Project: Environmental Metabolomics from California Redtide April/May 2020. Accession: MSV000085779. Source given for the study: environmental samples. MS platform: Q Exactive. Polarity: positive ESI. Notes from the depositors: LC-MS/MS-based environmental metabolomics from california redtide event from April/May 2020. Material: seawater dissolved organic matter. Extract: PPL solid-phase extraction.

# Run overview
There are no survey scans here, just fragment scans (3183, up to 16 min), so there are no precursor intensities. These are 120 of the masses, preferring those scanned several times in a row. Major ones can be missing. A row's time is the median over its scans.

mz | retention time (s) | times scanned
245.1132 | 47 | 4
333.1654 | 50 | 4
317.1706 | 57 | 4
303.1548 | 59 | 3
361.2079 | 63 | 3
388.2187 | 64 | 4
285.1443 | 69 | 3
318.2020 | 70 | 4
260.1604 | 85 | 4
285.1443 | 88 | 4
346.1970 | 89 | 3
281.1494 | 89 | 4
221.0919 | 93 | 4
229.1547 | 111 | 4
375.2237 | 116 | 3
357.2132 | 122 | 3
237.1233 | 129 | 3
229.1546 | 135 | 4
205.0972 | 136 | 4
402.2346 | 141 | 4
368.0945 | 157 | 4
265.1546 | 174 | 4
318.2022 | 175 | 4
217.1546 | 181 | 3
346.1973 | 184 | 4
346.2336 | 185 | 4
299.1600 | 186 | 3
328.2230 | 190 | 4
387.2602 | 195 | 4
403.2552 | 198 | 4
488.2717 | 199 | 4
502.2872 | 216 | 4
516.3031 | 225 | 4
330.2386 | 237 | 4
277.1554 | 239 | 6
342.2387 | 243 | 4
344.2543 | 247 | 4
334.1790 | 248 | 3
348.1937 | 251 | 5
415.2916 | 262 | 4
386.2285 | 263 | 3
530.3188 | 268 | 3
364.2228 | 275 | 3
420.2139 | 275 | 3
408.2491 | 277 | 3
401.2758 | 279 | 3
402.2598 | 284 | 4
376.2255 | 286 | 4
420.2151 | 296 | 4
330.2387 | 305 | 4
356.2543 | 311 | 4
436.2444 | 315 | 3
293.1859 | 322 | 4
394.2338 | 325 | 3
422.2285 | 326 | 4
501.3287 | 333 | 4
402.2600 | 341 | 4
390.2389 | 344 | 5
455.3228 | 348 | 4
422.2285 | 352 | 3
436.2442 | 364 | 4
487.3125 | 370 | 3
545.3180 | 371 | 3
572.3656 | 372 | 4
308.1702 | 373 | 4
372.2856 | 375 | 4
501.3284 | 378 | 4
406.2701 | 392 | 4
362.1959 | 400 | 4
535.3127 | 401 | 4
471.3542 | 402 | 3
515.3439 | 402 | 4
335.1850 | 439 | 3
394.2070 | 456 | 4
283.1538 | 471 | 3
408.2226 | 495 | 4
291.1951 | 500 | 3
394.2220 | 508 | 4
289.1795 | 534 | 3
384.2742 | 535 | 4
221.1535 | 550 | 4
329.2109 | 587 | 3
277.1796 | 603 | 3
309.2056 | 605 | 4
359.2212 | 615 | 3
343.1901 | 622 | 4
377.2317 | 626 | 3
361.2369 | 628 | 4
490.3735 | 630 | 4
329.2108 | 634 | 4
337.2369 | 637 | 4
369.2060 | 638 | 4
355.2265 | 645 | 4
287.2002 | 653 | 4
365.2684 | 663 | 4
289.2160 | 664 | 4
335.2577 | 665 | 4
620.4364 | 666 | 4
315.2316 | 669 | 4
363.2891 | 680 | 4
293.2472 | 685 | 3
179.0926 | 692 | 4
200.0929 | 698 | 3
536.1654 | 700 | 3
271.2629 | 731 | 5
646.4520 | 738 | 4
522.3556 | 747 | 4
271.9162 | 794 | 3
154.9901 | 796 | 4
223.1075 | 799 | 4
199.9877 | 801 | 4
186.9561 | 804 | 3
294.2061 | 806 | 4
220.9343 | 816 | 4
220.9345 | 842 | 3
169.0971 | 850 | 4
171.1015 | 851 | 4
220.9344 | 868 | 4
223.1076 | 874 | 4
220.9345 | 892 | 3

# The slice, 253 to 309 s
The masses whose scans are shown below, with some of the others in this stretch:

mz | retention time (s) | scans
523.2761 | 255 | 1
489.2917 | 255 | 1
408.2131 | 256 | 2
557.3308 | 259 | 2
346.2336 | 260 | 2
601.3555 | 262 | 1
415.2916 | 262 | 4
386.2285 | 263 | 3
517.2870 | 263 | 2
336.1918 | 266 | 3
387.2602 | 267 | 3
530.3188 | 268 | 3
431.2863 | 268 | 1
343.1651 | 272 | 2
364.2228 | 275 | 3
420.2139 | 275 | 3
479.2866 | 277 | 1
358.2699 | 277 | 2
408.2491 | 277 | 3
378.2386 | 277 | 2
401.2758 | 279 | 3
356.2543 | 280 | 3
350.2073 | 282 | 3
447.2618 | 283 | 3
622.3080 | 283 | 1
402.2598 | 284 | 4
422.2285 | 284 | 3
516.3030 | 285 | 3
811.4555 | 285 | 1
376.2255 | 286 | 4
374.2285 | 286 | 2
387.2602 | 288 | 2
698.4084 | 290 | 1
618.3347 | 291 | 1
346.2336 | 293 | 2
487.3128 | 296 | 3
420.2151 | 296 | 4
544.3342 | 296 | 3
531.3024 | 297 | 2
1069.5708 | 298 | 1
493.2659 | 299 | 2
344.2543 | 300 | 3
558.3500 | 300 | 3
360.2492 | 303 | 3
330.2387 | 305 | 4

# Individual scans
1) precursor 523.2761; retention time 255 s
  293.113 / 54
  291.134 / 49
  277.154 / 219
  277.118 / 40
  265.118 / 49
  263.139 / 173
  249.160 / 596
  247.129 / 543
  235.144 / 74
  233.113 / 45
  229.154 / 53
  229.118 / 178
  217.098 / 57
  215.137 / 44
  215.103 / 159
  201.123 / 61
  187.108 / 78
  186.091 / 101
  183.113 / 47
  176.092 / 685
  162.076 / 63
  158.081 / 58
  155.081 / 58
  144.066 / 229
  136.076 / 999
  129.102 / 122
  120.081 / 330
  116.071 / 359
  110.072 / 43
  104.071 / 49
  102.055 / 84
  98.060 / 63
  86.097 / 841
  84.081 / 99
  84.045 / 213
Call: Best ion formula, uncertain: C25H39N4O8+. This spectrum alone may not be enough to confirm it. Confidence 0.69.
Peak formulas, by exact mass: 293.113: C14H17N2O5+ | 291.134: C15H19N2O4+ | 277.154: C15H21N2O3+ | 277.118: C14H17N2O4+ | 265.118: C13H17N2O4+ | 263.139: C14H19N2O3+ | 249.160: C14H21N2O2+ | 247.129: C10H19N2O5+ | 235.144: C13H19N2O2+ | 233.113: C9H17N2O5+ | 229.118: C10H17N2O4+ | 217.098: C12H13N2O2+ | 215.103: C9H15N2O4+ | 201.123: C9H17N2O3+ | 187.108: C8H15N2O3+ | 186.091: C12H12NO+ | 183.113: C9H15N2O2+ | 176.092: C7H14NO4+ | 162.076: C6H12NO4+ | 158.081: C7H12NO3+ | 155.081: C7H11N2O2+ | 144.066: C6H10NO3+ | 136.076: C8H10NO+ | 129.102: C6H13N2O+ | 120.081: C8H10N+ | 116.071: C5H10NO2+ | 110.072: C5H8N3+ | 104.071: C4H10NO2+ | 102.055: C4H8NO2+ | 98.060: C5H8NO+ | 86.097: C5H12N+ | 84.081: C5H10N+ | 84.045: C4H6NO+

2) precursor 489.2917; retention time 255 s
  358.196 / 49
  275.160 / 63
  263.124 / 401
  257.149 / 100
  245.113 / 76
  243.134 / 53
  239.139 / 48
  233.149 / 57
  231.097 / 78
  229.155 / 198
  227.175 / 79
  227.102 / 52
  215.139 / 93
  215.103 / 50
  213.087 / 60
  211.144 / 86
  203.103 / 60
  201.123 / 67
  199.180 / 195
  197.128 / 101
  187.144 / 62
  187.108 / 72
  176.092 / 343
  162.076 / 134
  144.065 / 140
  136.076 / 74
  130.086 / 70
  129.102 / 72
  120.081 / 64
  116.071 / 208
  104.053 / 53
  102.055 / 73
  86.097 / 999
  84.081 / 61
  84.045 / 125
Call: By mass alone: 162.076 C6H12NO4+, 144.065 C6H10NO3+, 136.076 C8H10NO+, 130.086 C6H12NO2+, 129.102 C6H13N2O+, 120.081 C8H10N+, 116.071 C5H10NO2+, 102.055 C4H8NO2+, 86.097 C5H12N+, 84.081 C5H10N+, 84.045 C4H6NO+. Often a marker: 86.097 (leucine or isoleucine immonium); isomers are possible. Tentative formulas, best first: C22H41N4O8+ 0.22.

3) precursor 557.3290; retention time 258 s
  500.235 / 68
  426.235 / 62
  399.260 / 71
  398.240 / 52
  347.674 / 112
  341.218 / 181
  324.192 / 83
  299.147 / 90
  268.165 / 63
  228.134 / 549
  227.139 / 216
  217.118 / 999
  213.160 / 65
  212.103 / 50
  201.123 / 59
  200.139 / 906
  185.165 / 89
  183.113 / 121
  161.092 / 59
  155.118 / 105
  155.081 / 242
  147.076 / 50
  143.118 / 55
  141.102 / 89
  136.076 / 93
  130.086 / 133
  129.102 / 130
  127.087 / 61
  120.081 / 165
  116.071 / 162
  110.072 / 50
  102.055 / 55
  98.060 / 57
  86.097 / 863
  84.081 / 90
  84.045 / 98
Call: Likely formula C25H44N6O8 ([M+H]+, ion C25H45N6O8+). Confidence 0.86. Likely class: Polypeptides.
Peak formulas, by exact mass: 426.235: C19H32N5O6+ (C6H13NO2 lost) | 399.260: C19H35N4O5+ (C6H10N2O3 lost) | 398.240: C18H32N5O5+ (C7H13NO3 lost) | 324.192: C16H26N3O4+ | 299.147: C11H19N6O4+ | 268.165: C13H22N3O3+ | 228.134: C10H18N3O3+ | 227.139: C11H19N2O3+ | 217.118: C9H17N2O4+ | 213.160: C11H21N2O2+ | 212.103: C9H14N3O3+ | 201.123: C9H17N2O3+ | 200.139: C9H18N3O2+ | 185.165: C10H21N2O+ | 183.113: C9H15N2O2+ | 161.092: C6H13N2O3+ | 155.118: C8H15N2O+ | 155.081: C7H11N2O2+ | 147.076: C5H11N2O3+ | 143.118: C7H15N2O+ | 141.102: C7H13N2O+ | 136.076: C8H10NO+ | 130.086: C6H12NO2+ | 129.102: C6H13N2O+ | 127.087: C6H11N2O+ | 120.081: C8H10N+ | 116.071: C5H10NO2+ | 110.072: C5H8N3+ | 102.055: C4H8NO2+ | 98.060: C5H8NO+ | 86.097: C5H12N+ | 84.081: C5H10N+ | 84.045: C4H6NO+

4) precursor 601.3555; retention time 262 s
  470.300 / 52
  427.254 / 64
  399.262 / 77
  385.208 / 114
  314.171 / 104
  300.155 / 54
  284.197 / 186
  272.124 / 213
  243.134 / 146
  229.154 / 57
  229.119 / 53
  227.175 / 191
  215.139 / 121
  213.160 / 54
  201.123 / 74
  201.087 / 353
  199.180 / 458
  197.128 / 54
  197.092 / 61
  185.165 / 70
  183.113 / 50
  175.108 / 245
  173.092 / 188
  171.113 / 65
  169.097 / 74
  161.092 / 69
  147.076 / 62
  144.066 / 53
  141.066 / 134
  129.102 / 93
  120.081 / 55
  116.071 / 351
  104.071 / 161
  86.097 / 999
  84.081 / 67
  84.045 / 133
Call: By mass alone: 173.092 C7H13N2O3+, 171.113 C8H15N2O2+, 169.097 C8H13N2O2+, 161.092 C6H13N2O3+, 147.076 C5H11N2O3+, 144.066 C6H10NO3+, 141.066 C6H9N2O2+, 129.102 C6H13N2O+, 120.081 C8H10N+, 116.071 C5H10NO2+, 104.071 C4H10NO2+, 86.097 C5H12N+, 84.081 C5H10N+, 84.045 C4H6NO+. Often a marker: 86.097 (leucine or isoleucine immonium); isomers are possible. Tentative formulas, best first: C27H49N6O9+ 0.34.

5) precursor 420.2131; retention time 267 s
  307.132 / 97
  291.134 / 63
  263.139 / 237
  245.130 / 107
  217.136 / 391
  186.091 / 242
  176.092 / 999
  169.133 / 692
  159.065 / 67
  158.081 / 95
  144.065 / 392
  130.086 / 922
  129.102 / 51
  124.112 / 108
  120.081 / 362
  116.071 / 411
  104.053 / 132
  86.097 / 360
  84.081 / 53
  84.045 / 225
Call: By mass alone: 169.133 C9H17N2O+, 159.065 C7H11O4+, 158.081 C7H12NO3+, 144.065 C6H10NO3+, 130.086 C6H12NO2+, 129.102 C6H13N2O+, 124.112 C8H14N+, 120.081 C8H10N+, 116.071 C5H10NO2+, 86.097 C5H12N+, 84.081 C5H10N+, 84.045 C4H6NO+. Often a marker: 120.081 (phenylalanine immonium), 86.097 (leucine or isoleucine immonium), 84.045 (glutamate or glutamine fragment); isomers are possible. Tentative formulas, best first: C21H30N3O6+ 0.11.

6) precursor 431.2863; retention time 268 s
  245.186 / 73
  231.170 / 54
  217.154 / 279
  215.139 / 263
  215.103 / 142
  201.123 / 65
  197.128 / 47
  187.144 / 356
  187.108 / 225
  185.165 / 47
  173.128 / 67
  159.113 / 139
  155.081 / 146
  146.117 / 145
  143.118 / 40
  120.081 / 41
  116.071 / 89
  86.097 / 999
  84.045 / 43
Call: Best ion formula, uncertain: C20H39N4O6+. Another ion of the same compound would help confirm this. Confidence 0.89.
Peak formulas, by exact mass: 245.186: C12H25N2O3+ (C8H14N2O3 lost) | 231.170: C11H23N2O3+ | 217.154: C10H21N2O3+ | 215.139: C10H19N2O3+ | 215.103: C9H15N2O4+ | 201.123: C9H17N2O3+ | 197.128: C10H17N2O2+ | 187.144: C9H19N2O2+ | 187.108: C8H15N2O3+ | 185.165: C10H21N2O+ | 173.128: C8H17N2O2+ | 159.113: C7H15N2O2+ | 155.081: C7H11N2O2+ | 146.117: C7H16NO2+ | 143.118: C7H15N2O+ | 120.081: C8H10N+ | 116.071: C5H10NO2+ | 86.097: C5H12N+ | 84.045: C4H6NO+

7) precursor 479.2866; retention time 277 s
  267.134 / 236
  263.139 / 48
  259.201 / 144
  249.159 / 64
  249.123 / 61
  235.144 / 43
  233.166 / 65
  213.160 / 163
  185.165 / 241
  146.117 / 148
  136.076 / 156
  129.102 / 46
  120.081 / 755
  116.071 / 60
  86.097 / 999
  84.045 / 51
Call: By mass alone: 146.117 C7H16NO2+, 136.076 C8H10NO+, 120.081 C8H10N+, 116.071 C5H10NO2+, 86.097 C5H12N+, 84.045 C4H6NO+. Often a marker: 136.076 (tyrosine immonium), 120.081 (phenylalanine immonium), 86.097 (leucine or isoleucine immonium); isomers are possible.

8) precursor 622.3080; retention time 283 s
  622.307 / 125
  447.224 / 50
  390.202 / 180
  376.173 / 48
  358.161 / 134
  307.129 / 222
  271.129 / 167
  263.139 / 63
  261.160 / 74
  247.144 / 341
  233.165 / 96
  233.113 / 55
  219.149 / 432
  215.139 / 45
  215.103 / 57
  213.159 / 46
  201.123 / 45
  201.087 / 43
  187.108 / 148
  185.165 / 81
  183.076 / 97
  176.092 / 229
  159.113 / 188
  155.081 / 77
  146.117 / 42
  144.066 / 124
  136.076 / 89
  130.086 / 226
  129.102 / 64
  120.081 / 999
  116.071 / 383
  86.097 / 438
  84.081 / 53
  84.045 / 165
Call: Likely formula C29H43N5O10 ([M+H]+, ion C29H44N5O10+). Confidence 0.79.
Peak formulas, by exact mass: 622.307: C29H44N5O10+ (precursor) | 390.202: C20H28N3O5+ | 358.161: C15H24N3O7+ | 307.129: C15H19N2O5+ | 271.129: C12H19N2O5+ | 263.139: C14H19N2O3+ | 261.160: C15H21N2O2+ | 247.144: C14H19N2O2+ | 233.165: C14H21N2O+ | 233.113: C9H17N2O5+ | 219.149: C13H19N2O+ | 215.139: C10H19N2O3+ | 215.103: C9H15N2O4+ | 213.159: C11H21N2O2+ | 201.123: C9H17N2O3+ | 201.087: C8H13N2O4+ | 187.108: C8H15N2O3+ | 185.165: C10H21N2O+ | 183.076: C8H11N2O3+ | 176.092: C7H14NO4+ | 159.113: C7H15N2O2+ | 155.081: C7H11N2O2+ | 146.117: C7H16NO2+ | 144.066: C6H10NO3+ | 136.076: C8H10NO+ | 130.086: C6H12NO2+ | 129.102: C6H13N2O+ | 120.081: C8H10N+ | 116.071: C5H10NO2+ | 86.097: C5H12N+ | 84.081: C5H10N+ | 84.045: C4H6NO+

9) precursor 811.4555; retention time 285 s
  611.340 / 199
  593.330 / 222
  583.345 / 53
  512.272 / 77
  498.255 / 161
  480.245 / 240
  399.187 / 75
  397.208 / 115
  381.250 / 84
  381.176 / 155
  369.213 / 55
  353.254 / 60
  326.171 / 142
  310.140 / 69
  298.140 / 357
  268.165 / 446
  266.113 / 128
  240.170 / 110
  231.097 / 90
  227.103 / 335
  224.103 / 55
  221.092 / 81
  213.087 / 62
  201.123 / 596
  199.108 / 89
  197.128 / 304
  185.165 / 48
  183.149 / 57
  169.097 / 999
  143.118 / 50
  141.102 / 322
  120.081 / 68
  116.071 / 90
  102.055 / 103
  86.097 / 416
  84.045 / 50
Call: By mass alone: 169.097 C8H13N2O2+, 143.118 C7H15N2O+, 141.102 C7H13N2O+, 120.081 C8H10N+, 116.071 C5H10NO2+, 102.055 C4H8NO2+, 86.097 C5H12N+, 84.045 C4H6NO+. Often a marker: 86.097 (leucine or isoleucine immonium); isomers are possible.

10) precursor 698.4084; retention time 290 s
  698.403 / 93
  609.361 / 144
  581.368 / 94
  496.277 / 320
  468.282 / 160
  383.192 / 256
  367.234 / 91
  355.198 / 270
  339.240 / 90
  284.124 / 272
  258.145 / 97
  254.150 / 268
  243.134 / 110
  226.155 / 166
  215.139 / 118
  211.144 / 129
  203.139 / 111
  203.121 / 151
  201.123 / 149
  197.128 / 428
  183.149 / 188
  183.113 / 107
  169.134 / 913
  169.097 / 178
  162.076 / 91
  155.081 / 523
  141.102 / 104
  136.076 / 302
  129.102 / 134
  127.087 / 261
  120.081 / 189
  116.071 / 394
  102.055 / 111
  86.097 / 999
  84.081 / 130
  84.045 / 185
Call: By mass alone: 169.134 C9H17N2O+, 169.097 C8H13N2O2+, 162.076 C6H12NO4+, 155.081 C7H11N2O2+, 141.102 C7H13N2O+, 136.076 C8H10NO+, 129.102 C6H13N2O+, 127.087 C6H11N2O+, 120.081 C8H10N+, 116.071 C5H10NO2+, 102.055 C4H8NO2+. Often a marker: 136.076 (tyrosine immonium), 120.081 (phenylalanine immonium); isomers are possible.

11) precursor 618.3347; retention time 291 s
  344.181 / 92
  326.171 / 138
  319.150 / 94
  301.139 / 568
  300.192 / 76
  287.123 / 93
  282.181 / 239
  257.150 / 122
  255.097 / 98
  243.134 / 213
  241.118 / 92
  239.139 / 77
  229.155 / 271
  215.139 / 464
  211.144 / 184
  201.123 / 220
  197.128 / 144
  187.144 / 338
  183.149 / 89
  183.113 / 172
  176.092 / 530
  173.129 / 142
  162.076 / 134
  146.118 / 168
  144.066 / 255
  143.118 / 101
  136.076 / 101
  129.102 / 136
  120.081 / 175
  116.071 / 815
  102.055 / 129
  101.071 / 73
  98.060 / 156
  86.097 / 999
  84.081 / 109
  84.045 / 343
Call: By mass alone: 173.129 C8H17N2O2+, 162.076 C6H12NO4+, 146.118 C7H16NO2+, 144.066 C6H10NO3+, 143.118 C7H15N2O+, 136.076 C8H10NO+, 129.102 C6H13N2O+, 120.081 C8H10N+, 116.071 C5H10NO2+, 102.055 C4H8NO2+, 101.071 C4H9N2O+, 98.060 C5H8NO+, 86.097 C5H12N+, 84.081 C5H10N+. Often a marker: 120.081 (phenylalanine immonium), 86.097 (leucine or isoleucine immonium); isomers are possible. Tentative formulas, best first: C27H48N5O11+ 0.16.

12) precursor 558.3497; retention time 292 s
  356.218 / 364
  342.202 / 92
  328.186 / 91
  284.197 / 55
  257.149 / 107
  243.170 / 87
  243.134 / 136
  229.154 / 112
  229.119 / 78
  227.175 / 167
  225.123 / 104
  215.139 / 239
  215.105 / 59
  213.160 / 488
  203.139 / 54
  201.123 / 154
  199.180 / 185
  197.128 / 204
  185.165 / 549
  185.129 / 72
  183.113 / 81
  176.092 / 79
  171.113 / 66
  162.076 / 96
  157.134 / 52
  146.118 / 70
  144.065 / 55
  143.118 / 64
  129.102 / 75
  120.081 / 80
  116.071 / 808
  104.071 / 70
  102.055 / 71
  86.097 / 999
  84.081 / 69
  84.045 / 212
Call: Likely formula C26H47N5O8 ([M+H]+, ion C26H48N5O8+). Confidence 0.89.
Peak formulas, by exact mass: 356.218: C17H30N3O5+ | 284.197: C14H26N3O3+ | 257.149: C12H21N2O4+ | 243.170: C12H23N2O3+ | 243.134: C11H19N2O4+ | 229.154: C11H21N2O3+ | 229.119: C10H17N2O4+ | 227.175: C12H23N2O2+ | 225.123: C11H17N2O3+ | 215.139: C10H19N2O3+ | 213.160: C11H21N2O2+ | 203.139: C9H19N2O3+ | 201.123: C9H17N2O3+ | 199.180: C11H23N2O+ | 197.128: C10H17N2O2+ | 185.165: C10H21N2O+ | 185.129: C9H17N2O2+ | 183.113: C9H15N2O2+ | 176.092: C7H14NO4+ | 171.113: C8H15N2O2+ | 162.076: C6H12NO4+ | 157.134: C8H17N2O+ | 146.118: C7H16NO2+ | 144.065: C6H10NO3+ | 143.118: C7H15N2O+ | 129.102: C6H13N2O+ | 120.081: C8H10N+ | 116.071: C5H10NO2+ | 104.071: C4H10NO2+ | 102.055: C4H8NO2+ | 86.097: C5H12N+ | 84.081: C5H10N+ | 84.045: C4H6NO+

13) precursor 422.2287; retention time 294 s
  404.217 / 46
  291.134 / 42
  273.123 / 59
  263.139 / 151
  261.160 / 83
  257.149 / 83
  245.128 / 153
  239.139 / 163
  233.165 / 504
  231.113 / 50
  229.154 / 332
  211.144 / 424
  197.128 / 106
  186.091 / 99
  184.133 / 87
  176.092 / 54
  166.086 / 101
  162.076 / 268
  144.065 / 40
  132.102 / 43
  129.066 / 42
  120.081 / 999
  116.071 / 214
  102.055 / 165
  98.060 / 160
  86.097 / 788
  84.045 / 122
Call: Likely formula C21H31N3O6 ([M+H]+, ion C21H32N3O6+). Confidence 0.99.
Peak formulas, by exact mass: 404.217: C21H30N3O5+ (H2O lost) | 291.134: C15H19N2O4+ (C6H13NO2 lost) | 273.123: C15H17N2O3+ (C6H15NO3 lost) | 263.139: C14H19N2O3+ (C7H13NO3 lost) | 261.160: C15H21N2O2+ (C6H11NO4 lost) | 257.149: C12H21N2O4+ (C9H11NO2 lost) | 245.128: C14H17N2O2+ (C7H15NO4 lost) | 239.139: C12H19N2O3+ (C9H13NO3 lost) | 233.165: C14H21N2O+ (C7H11NO5 lost) | 231.113: C13H15N2O2+ (C8H17NO4 lost) | 229.154: C11H21N2O3+ (C10H11NO3 lost) | 211.144: C11H19N2O2+ | 197.128: C10H17N2O2+ | 186.091: C12H12NO+ | 184.133: C10H18NO2+ | 176.092: C7H14NO4+ | 166.086: C9H12NO2+ | 162.076: C6H12NO4+ | 144.065: C6H10NO3+ | 132.102: C6H14NO2+ | 129.066: C5H9N2O2+ | 120.081: C8H10N+ | 116.071: C5H10NO2+ | 102.055: C4H8NO2+ | 98.060: C5H8NO+ | 86.097: C5H12N+ | 84.045: C4H6NO+

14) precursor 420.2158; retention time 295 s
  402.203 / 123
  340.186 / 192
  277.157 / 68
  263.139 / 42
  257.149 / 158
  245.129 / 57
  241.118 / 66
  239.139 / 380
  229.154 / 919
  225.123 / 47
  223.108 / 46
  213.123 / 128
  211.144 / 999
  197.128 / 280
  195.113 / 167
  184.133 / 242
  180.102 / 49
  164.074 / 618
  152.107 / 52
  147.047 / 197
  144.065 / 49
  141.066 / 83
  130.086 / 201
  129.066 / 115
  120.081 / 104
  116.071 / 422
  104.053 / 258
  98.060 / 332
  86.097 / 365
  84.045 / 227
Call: Likely formula C18H33N3O6S ([M+H]+, ion C18H34N3O6S+). Confidence 0.93.
Peak formulas, by exact mass: 340.186: C16H26N3O5+ | 257.149: C12H21N2O4+ (C6H13NO2S lost) | 241.118: C11H17N2O4+ (C7H17NO2S lost) | 239.139: C12H19N2O3+ (C6H15NO3S lost) | 229.154: C11H21N2O3+ (C7H13NO3S lost) | 225.123: C11H17N2O3+ (C7H17NO3S lost) | 223.108: C11H15N2O3+ | 213.123: C10H17N2O3+ | 211.144: C11H19N2O2+ | 197.128: C10H17N2O2+ | 195.113: C10H15N2O2+ | 184.133: C10H18NO2+ | 180.102: C10H14NO2+ | 164.074: C6H14NO2S+ | 152.107: C9H14NO+ | 147.047: C6H11O2S+ | 144.065: C6H10NO3+ | 141.066: C6H9N2O2+ | 130.086: C6H12NO2+ | 129.066: C5H9N2O2+ | 120.081: C8H10N+ | 116.071: C5H10NO2+ | 104.053: C4H10NS+ | 98.060: C5H8NO+ | 86.097: C5H12N+ | 84.045: C4H6NO+

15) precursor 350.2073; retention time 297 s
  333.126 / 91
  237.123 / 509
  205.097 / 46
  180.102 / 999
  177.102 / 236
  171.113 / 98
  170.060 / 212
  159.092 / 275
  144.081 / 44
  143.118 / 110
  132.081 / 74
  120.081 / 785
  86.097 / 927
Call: Likely formula C18H27N3O4 ([M+H]+, ion C18H28N3O4+). Confidence 0.99.
Peak formulas, by exact mass: 237.123: C12H17N2O3+ (C6H11NO lost) | 205.097: C11H13N2O2+ (C7H15NO2 lost) | 180.102: C10H14NO2+ (C8H14N2O2 lost) | 177.102: C10H13N2O+ (C8H15NO3 lost) | 171.113: C8H15N2O2+ (C10H13NO2 lost) | 170.060: C11H8NO+ | 159.092: C10H11N2+ (C8H17NO4 lost) | 144.081: C10H10N+ | 143.118: C7H15N2O+ | 132.081: C9H10N+ | 120.081: C8H10N+ | 86.097: C5H12N+

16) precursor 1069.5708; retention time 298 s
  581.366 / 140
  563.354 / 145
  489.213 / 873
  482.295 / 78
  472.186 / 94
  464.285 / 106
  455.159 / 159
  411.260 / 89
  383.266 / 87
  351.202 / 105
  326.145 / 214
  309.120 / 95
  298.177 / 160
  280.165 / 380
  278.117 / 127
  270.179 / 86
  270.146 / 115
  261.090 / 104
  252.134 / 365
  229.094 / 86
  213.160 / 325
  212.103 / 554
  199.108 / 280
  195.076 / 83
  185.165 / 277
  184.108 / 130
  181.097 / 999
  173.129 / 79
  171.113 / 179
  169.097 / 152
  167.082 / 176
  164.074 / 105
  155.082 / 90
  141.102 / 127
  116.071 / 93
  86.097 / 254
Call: By mass alone: 173.129 C8H17N2O2+, 171.113 C8H15N2O2+, 169.097 C8H13N2O2+, 167.082 C8H11N2O2+, 155.082 C7H11N2O2+, 141.102 C7H13N2O+, 116.071 C5H10NO2+.

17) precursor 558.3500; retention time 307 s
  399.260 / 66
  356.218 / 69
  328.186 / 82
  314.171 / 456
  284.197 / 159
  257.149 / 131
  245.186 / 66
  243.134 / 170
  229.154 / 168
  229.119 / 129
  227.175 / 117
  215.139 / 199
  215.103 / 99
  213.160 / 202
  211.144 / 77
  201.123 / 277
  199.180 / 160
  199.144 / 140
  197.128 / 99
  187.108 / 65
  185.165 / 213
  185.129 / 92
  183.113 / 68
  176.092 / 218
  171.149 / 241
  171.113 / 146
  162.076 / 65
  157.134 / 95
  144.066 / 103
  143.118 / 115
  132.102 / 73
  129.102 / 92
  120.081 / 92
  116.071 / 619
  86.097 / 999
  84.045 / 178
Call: Likely formula C26H47N5O8 ([M+H]+, ion C26H48N5O8+). A better scan would help confirm this. Confidence 0.92.
Peak formulas, by exact mass: 399.260: C19H35N4O5+ (C7H13NO3 lost) | 356.218: C17H30N3O5+ | 328.186: C15H26N3O5+ | 314.171: C14H24N3O5+ | 284.197: C14H26N3O3+ | 257.149: C12H21N2O4+ | 245.186: C12H25N2O3+ | 243.134: C11H19N2O4+ | 229.154: C11H21N2O3+ | 229.119: C10H17N2O4+ | 227.175: C12H23N2O2+ | 215.139: C10H19N2O3+ | 215.103: C9H15N2O4+ | 213.160: C11H21N2O2+ | 211.144: C11H19N2O2+ | 201.123: C9H17N2O3+ | 199.180: C11H23N2O+ | 199.144: C10H19N2O2+ | 197.128: C10H17N2O2+ | 187.108: C8H15N2O3+ | 185.165: C10H21N2O+ | 185.129: C9H17N2O2+ | 183.113: C9H15N2O2+ | 176.092: C7H14NO4+ | 171.149: C9H19N2O+ | 171.113: C8H15N2O2+ | 162.076: C6H12NO4+ | 157.134: C8H17N2O+ | 144.066: C6H10NO3+ | 143.118: C7H15N2O+ | 132.102: C6H14NO2+ | 129.102: C6H13N2O+ | 120.081: C8H10N+ | 116.071: C5H10NO2+ | 86.097: C5H12N+ | 84.045: C4H6NO+

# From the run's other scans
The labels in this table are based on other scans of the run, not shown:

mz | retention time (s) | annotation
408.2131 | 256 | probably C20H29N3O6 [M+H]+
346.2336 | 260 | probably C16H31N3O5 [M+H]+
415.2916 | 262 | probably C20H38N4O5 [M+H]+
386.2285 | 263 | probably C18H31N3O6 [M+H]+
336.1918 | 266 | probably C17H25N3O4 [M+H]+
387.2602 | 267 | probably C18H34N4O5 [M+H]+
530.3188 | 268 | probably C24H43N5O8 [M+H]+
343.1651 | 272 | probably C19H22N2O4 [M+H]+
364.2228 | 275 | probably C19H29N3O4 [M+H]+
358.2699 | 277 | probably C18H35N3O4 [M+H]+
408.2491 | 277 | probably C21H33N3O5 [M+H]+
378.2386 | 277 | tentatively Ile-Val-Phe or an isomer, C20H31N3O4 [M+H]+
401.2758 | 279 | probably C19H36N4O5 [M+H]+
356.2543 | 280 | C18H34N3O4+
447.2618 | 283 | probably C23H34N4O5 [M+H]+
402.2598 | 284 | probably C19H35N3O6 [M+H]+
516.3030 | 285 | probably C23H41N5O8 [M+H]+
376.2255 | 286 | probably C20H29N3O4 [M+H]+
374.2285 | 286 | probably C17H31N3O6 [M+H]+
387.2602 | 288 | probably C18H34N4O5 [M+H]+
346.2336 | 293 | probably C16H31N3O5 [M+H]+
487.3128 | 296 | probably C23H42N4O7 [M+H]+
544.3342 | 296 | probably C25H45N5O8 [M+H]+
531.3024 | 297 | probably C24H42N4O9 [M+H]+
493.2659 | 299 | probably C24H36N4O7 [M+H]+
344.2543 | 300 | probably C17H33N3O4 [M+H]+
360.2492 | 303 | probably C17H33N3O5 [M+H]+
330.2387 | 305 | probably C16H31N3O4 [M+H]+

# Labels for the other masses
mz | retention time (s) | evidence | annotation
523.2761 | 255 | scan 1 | tentatively C25H39N4O8+
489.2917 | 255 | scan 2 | unassigned
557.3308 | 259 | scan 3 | probably C25H44N6O8 [M+H]+
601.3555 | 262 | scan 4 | unassigned
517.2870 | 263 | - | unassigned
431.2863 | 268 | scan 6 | tentatively C20H39N4O6+
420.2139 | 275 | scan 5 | unassigned
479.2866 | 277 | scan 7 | unassigned
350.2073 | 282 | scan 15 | probably C18H27N3O4 [M+H]+
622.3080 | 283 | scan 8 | probably C29H43N5O10 [M+H]+
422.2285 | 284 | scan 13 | probably C21H31N3O6 [M+H]+
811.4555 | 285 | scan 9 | unassigned
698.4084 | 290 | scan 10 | unassigned
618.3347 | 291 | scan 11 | unassigned
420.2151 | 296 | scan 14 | probably C18H33N3O6S [M+H]+
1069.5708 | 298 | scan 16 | unassigned
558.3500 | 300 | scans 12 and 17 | probably C26H47N5O8 [M+H]+